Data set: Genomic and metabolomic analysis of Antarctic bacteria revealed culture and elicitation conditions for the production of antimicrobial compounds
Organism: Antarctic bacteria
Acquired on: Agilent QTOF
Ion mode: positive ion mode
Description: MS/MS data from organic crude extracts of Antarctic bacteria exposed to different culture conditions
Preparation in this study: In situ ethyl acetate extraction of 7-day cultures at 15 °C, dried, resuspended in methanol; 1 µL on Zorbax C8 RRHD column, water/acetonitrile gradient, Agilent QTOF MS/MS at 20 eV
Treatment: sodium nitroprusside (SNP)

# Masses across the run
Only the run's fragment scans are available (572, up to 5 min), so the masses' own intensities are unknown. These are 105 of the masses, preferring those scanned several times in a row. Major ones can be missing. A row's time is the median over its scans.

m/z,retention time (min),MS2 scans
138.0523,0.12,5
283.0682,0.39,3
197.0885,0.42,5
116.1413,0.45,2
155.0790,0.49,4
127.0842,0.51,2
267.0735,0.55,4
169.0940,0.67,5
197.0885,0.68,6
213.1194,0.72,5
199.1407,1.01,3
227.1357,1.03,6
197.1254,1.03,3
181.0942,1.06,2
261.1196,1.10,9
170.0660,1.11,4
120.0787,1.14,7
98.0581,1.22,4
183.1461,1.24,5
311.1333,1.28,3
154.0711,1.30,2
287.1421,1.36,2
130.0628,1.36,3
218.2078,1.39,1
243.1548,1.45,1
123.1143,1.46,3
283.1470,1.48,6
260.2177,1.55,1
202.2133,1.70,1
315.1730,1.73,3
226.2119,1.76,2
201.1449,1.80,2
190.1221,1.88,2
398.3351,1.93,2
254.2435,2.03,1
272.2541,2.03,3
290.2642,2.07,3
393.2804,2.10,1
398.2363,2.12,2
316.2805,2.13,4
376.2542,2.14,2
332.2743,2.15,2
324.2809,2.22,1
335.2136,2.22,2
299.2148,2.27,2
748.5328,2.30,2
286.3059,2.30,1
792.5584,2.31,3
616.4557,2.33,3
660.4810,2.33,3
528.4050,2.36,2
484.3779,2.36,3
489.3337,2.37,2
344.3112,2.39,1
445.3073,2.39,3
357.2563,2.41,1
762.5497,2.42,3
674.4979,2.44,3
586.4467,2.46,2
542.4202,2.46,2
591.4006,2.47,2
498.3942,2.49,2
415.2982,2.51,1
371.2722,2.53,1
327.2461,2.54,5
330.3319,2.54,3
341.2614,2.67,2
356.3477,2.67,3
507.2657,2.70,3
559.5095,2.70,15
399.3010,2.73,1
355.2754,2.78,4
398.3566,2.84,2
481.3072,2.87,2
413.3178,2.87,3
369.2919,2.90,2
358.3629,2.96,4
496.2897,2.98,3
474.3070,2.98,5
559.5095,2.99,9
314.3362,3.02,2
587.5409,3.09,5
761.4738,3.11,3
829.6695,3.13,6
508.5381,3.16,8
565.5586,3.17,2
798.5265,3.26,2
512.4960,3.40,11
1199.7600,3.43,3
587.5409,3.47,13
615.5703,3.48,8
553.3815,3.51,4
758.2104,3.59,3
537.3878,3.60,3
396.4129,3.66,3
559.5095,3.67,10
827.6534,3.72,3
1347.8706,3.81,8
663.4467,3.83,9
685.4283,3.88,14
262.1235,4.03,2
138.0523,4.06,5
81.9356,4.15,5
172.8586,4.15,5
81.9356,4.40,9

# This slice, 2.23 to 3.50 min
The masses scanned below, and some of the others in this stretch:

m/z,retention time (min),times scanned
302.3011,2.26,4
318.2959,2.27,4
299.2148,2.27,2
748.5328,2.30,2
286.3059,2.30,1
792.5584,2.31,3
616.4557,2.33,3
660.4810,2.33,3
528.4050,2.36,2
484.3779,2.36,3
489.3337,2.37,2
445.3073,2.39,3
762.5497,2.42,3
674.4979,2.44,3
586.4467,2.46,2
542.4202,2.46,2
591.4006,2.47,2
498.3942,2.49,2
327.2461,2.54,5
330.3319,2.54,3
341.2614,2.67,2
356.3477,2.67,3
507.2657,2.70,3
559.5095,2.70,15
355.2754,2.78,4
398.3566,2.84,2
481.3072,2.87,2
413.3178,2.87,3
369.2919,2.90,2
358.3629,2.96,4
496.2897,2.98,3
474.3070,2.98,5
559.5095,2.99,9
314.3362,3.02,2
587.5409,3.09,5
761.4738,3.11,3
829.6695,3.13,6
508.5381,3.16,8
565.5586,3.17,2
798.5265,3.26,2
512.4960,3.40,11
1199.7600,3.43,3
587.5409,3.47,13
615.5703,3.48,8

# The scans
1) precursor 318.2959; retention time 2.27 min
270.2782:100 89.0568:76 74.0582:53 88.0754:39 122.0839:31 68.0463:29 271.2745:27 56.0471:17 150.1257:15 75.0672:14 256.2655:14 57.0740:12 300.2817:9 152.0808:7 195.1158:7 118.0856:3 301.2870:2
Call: Best ion formula, uncertain: C18H40NO3+. A better scan would help confirm this. (p = 0.81).
Fragment ions: 270.2782: C17H36NO+ loss of CH4O2; 150.1257: C10H16N+; 88.0754: C4H10NO+; 74.0582: C3H8NO+

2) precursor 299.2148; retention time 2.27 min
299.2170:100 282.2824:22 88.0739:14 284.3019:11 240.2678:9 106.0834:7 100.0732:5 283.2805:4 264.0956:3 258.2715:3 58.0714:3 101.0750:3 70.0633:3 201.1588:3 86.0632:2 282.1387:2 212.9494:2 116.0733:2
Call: Small ions: 88.0739 C4H10NO+, 70.0633 C4H8N+. No formula scored well. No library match.

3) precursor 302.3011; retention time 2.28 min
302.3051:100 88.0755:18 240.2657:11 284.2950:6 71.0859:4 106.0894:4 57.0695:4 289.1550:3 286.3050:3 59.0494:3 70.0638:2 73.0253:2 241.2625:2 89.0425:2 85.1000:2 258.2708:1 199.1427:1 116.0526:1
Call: C18H40NO2+; most likely C18H39NO2 as [M+H]+. No structure assigned. A better scan would help confirm this. (p = 0.83).
Chance of each structure: 2,2'-(Tetradecylimino)diethanol, CCCCCCCCCCCCCCN(CCO)CCO as [M+H]+, p=29%; stearic acid, CCCCCCCCCCCCCCCCCC(=O)O as [M+NH4]+, p=27%; not listed, p=44%
Fragment ions: 302.3051: precursor; 284.2950: C18H38NO+ loss of H2O; 240.2657: C16H34N+ loss of C2H6O2; 88.0755: C4H10NO+; 85.1000: C6H13+; 71.0859: C5H11+; 70.0638: C4H8N+; 59.0494: C3H7O+; 57.0695: C4H9+

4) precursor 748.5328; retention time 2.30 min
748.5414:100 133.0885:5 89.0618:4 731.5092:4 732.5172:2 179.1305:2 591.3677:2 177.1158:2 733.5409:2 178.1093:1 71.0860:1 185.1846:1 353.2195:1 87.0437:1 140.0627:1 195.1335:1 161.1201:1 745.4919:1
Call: Composition C36H78NO14+; not identified further. (p = 0.91). Class: Organooxygen compounds. A better scan would help confirm this.
Fragment ions: 748.5414: precursor; 731.5092: C36H75O14+ loss of NH3; 87.0437: C4H7O2+; 71.0860: C5H11+

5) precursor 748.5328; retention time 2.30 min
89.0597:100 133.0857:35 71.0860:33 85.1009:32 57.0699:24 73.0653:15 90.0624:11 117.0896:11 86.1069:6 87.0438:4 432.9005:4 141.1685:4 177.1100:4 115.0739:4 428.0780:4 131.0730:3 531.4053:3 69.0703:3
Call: Tentatively CCCCCCCCCCOCCOCCOCCOCCOCCOCCOCCOCCOCCOCCOCCOCCOCCO or a related isomer (C36H74O14, [M+NH4]+). (p = 0.58).
Fragment ions: 177.1100: C8H17O4+; 133.0857: C6H13O3+; 117.0896: C6H13O2+; 115.0739: C6H11O2+; 89.0597: C4H9O2+; 87.0438: C4H7O2+; 85.1009: C6H13+; 73.0653: C4H9O+; 71.0860: C5H11+; 57.0699: C4H9+

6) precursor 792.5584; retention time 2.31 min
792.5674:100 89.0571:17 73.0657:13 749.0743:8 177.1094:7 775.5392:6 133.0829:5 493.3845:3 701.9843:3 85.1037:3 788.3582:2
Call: Best ion formula, uncertain: C38H82NO15+. A better scan would help confirm this.

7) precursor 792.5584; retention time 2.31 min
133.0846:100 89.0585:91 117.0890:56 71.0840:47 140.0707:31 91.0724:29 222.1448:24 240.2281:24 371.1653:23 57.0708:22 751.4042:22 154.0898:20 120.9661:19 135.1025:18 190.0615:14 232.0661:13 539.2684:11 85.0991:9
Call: Best ion formula, uncertain: C38H82NO15+. A better scan would help confirm this. (p = 0.67).
Fragment ions: 232.0661: C5H14NO9+; 135.1025: C6H15O3+; 133.0846: C6H13O3+; 89.0585: C4H9O2+; 71.0840: C5H11+; 57.0708: C4H9+

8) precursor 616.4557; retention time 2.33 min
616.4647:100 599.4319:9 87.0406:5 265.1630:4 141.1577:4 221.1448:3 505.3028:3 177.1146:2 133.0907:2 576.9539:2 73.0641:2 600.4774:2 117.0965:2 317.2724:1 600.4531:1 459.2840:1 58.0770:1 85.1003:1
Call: Composition C30H66NO11+; not identified further. A better scan would help confirm this.

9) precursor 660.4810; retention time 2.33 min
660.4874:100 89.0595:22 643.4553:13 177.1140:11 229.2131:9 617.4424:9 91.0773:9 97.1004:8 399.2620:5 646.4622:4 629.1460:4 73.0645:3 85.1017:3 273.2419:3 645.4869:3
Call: Best ion formula, uncertain: C32H70NO12+. A better scan would help confirm this. (p = 0.67).
Fragment ions: 660.4874: precursor; 643.4553: C32H67O12+ loss of NH3; 273.2419: C16H33O3+; 97.1004: C7H13+; 89.0595: C4H9O2+; 85.1017: C6H13+; 73.0645: C4H9O+

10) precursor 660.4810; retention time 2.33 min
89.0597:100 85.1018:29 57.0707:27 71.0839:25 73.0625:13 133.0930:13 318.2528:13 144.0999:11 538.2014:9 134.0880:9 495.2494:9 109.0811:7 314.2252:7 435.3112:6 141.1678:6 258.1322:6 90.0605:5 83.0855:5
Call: C32H70NO12+; most likely C32H66O12 as [M+NH4]+. No structure assigned. A better scan would help confirm this. (p = 0.75).
Chance of each structure for C32H66O12 [M+NH4]+: CCCCCCCCCCOCCOCCOCCOCCOCCOCCOCCOCCOCCOCCOCCO, p=33%; not listed, p=67%
Fragment ions: 258.1322: C12H20NO5+; 89.0597: C4H9O2+; 85.1018: C6H13+; 83.0855: C6H11+; 71.0839: C5H11+; 57.0707: C4H9+

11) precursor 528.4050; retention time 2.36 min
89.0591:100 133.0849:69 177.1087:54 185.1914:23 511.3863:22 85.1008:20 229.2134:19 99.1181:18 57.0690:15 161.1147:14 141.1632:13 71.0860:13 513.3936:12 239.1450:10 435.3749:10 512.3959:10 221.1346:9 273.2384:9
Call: Tentatively CCCCCCCCCCOCCOCCOCCOCCOCCOCCOCCOCCO or a related isomer (C26H54O9, [M+NH4]+). (p = 0.68). Class: Organooxygen compounds.
Fragment ions: 511.3863: C26H55O9+ loss of NH3; 229.2134: C14H29O2+; 141.1632: C10H21+; 133.0849: C6H13O3+; 99.1181: C7H15+; 89.0591: C4H9O2+; 85.1008: C6H13+; 71.0860: C5H11+; 57.0690: C4H9+

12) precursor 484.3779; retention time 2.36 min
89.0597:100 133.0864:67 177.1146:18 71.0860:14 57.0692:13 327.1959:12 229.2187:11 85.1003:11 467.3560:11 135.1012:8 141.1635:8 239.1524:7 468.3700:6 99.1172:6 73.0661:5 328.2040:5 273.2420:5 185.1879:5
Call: Tentatively CCCCCCCCCCOCCOCCOCCOCCOCCOCCOCCO or a related isomer (C24H50O8, [M+NH4]+). (p = 0.66).
Fragment ions: 467.3560: C24H51O8+ loss of NH3; 185.1879: C12H25O+; 141.1635: C10H21+; 135.1012: C6H15O3+; 133.0864: C6H13O3+; 99.1172: C7H15+; 89.0597: C4H9O2+; 85.1003: C6H13+; 73.0661: C4H9O+; 71.0860: C5H11+; 57.0692: C4H9+

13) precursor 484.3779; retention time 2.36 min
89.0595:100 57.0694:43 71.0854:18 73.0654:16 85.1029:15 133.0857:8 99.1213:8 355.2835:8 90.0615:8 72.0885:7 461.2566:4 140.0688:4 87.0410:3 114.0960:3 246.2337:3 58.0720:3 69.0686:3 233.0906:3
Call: Tentatively CCCCCCCCCCOCCOCCOCCOCCOCCOCCOCCO or a related isomer (C24H50O8, [M+NH4]+). (p = 0.65). Class: Organooxygen compounds.
Fragment ions: 355.2835: C21H39O4+; 133.0857: C6H13O3+; 89.0595: C4H9O2+; 73.0654: C4H9O+; 71.0854: C5H11+; 57.0694: C4H9+

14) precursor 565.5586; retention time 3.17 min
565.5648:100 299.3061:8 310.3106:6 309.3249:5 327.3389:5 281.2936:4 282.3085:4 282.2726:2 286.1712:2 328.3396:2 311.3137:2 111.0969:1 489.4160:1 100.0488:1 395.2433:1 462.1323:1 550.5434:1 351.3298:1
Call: Tentatively N-[2-(hexadecanoylamino)ethyl]octadecanamide, CCCCCCCCCCCCCCCCCC(=O)NCCNC(=O)CCCCCCCCCCCCCCC or a related isomer (C36H72N2O2, [M+H]+). A better scan would help confirm this. (p = 0.69).
Fragment ions: 565.5648: precursor; 327.3389: C20H43N2O+; 310.3106: C20H40NO+; 309.3249: C20H41N2+; 299.3061: C18H39N2O+; 281.2936: C18H37N2+

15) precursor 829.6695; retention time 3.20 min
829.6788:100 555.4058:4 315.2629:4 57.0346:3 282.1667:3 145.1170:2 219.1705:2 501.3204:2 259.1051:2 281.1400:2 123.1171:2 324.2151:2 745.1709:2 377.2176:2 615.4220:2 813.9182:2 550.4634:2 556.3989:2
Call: Small ions: 123.1171 C9H15+, 57.0346 C3H5O+. No formula scored well. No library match.

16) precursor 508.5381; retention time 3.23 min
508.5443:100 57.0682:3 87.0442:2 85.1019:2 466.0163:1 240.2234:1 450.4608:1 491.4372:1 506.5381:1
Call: Best ion formula, uncertain: C34H70NO+. A better scan would help confirm this.

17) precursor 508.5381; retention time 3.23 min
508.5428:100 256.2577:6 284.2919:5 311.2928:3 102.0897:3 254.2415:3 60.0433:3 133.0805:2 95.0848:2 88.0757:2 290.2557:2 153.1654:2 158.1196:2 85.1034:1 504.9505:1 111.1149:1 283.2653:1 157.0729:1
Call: Best ion formula, uncertain: C34H70NO+. A better scan would help confirm this.

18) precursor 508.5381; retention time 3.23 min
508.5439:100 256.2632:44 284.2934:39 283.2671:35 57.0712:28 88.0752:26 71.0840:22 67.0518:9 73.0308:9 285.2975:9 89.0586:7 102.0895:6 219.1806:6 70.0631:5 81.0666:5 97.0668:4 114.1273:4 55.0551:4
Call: Best ion formula, uncertain: C34H70NO+. A better scan would help confirm this. (p = 0.62).
Fragment ions: 508.5439: precursor; 284.2934: C18H38NO+; 256.2632: C16H34NO+; 114.1273: C7H16N+; 102.0895: C5H12NO+; 88.0752: C4H10NO+; 71.0840: C5H11+; 57.0712: C4H9+; 55.0551: C4H7+

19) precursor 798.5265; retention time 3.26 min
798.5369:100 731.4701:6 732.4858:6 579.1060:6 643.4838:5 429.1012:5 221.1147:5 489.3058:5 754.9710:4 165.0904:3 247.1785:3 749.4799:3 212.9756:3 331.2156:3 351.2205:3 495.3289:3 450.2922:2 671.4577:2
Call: Best ion formula, uncertain: C43H76NO12+. A better scan would help confirm this. (p = 0.72).
Fragment ions: 798.5369: precursor; 749.4799: C42H69O11+; 732.4858: C38H70NO12+ loss of C5H6; 731.4701: C42H67O10+; 495.3289: C28H47O7+; 489.3058: C25H45O9+; 429.1012: C18H21O12+; 221.1147: C13H17O3+; 165.0904: C10H13O2+

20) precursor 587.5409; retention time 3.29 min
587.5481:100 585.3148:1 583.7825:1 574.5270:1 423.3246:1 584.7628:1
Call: Best ion formula, uncertain: C36H72N2NaO2+. This ion alone may not settle the call.

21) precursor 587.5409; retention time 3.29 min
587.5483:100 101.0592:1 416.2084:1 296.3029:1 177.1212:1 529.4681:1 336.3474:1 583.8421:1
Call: Best ion formula, uncertain: C36H72N2NaO2+. This ion alone may not settle the call.

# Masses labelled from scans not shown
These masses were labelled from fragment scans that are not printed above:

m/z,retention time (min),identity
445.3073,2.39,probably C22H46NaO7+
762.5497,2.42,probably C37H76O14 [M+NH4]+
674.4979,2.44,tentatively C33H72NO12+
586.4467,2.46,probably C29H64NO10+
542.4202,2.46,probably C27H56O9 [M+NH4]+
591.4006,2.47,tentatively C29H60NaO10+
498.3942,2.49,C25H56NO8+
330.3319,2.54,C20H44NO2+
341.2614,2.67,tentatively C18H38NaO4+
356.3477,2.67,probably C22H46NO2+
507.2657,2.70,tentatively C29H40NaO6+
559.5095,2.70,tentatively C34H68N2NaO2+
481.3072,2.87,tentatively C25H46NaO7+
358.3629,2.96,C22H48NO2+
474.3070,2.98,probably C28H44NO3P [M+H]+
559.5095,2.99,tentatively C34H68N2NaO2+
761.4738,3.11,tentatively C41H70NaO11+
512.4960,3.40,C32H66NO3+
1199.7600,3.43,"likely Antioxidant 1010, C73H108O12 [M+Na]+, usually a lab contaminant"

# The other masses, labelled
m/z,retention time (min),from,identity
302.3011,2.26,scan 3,probably C18H39NO2 [M+H]+
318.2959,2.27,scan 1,tentatively C18H40NO3+
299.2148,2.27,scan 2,no label
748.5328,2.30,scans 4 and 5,"tentatively CCCCCCCCCCOCCOCCOCCOCCOCCOCCOCCOCCOCCOCCOCCOCCOCCO or an isomer, C36H74O14 [M+NH4]+, usually a lab contaminant"
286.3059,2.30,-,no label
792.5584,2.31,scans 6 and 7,tentatively C38H82NO15+
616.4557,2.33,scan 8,probably C30H66NO11+
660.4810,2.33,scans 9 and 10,probably C32H66O12 [M+NH4]+
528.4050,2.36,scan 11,"tentatively CCCCCCCCCCOCCOCCOCCOCCOCCOCCOCCOCCO or an isomer, C26H54O9 [M+NH4]+, usually a lab contaminant"
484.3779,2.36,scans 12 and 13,"tentatively CCCCCCCCCCOCCOCCOCCOCCOCCOCCOCCO or an isomer, C24H50O8 [M+NH4]+, usually a lab contaminant"
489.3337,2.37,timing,"probably [M+Na]+ of the molecule that gives 484.3779 (tentatively CCCCCCCCCCOCCOCCOCCOCCOCCOCCOCCO or an isomer), usually a lab contaminant"
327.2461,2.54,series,"likely an ethoxylated polymer, one of a series with steps of C2H4O"
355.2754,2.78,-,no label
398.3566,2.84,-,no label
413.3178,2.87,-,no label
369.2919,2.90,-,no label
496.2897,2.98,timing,probably [M+Na]+ of the molecule that gives 474.3070 (C28H44NO3P)
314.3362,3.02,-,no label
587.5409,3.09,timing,"probably [M+Na]+ of the molecule that gives 565.5586 (tentatively N-[2-(hexadecanoylamino)ethyl]octadecanamide or an isomer), usually a lab contaminant"
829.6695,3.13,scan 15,no label
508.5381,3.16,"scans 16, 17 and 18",tentatively C34H70NO+
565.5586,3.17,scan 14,"tentatively N-[2-(hexadecanoylamino)ethyl]octadecanamide or an isomer, C36H72N2O2 [M+H]+, usually a lab contaminant"
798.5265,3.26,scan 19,tentatively C43H76NO12+
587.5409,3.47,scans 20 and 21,tentatively C36H72N2NaO2+
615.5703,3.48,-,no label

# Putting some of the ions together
- At 2.36 min, 2 masses probably come from one molecule, tentatively CCCCCCCCCCOCCOCCOCCOCCOCCOCCOCCO or an isomer (C24H50O8), usually a lab contaminant: 484.3779 [M+NH4]+ and 489.3337 [M+Na]+.
- At 2.98 min, 2 masses probably come from one molecule, C28H44NO3P: 474.3070 [M+H]+ and 496.2897 [M+Na]+.
- At 3.17 min, 2 masses probably come from one molecule, tentatively N-[2-(hexadecanoylamino)ethyl]octadecanamide or an isomer (C36H72N2O2), usually a lab contaminant: 565.5586 [M+H]+ and 587.5409 [M+Na]+.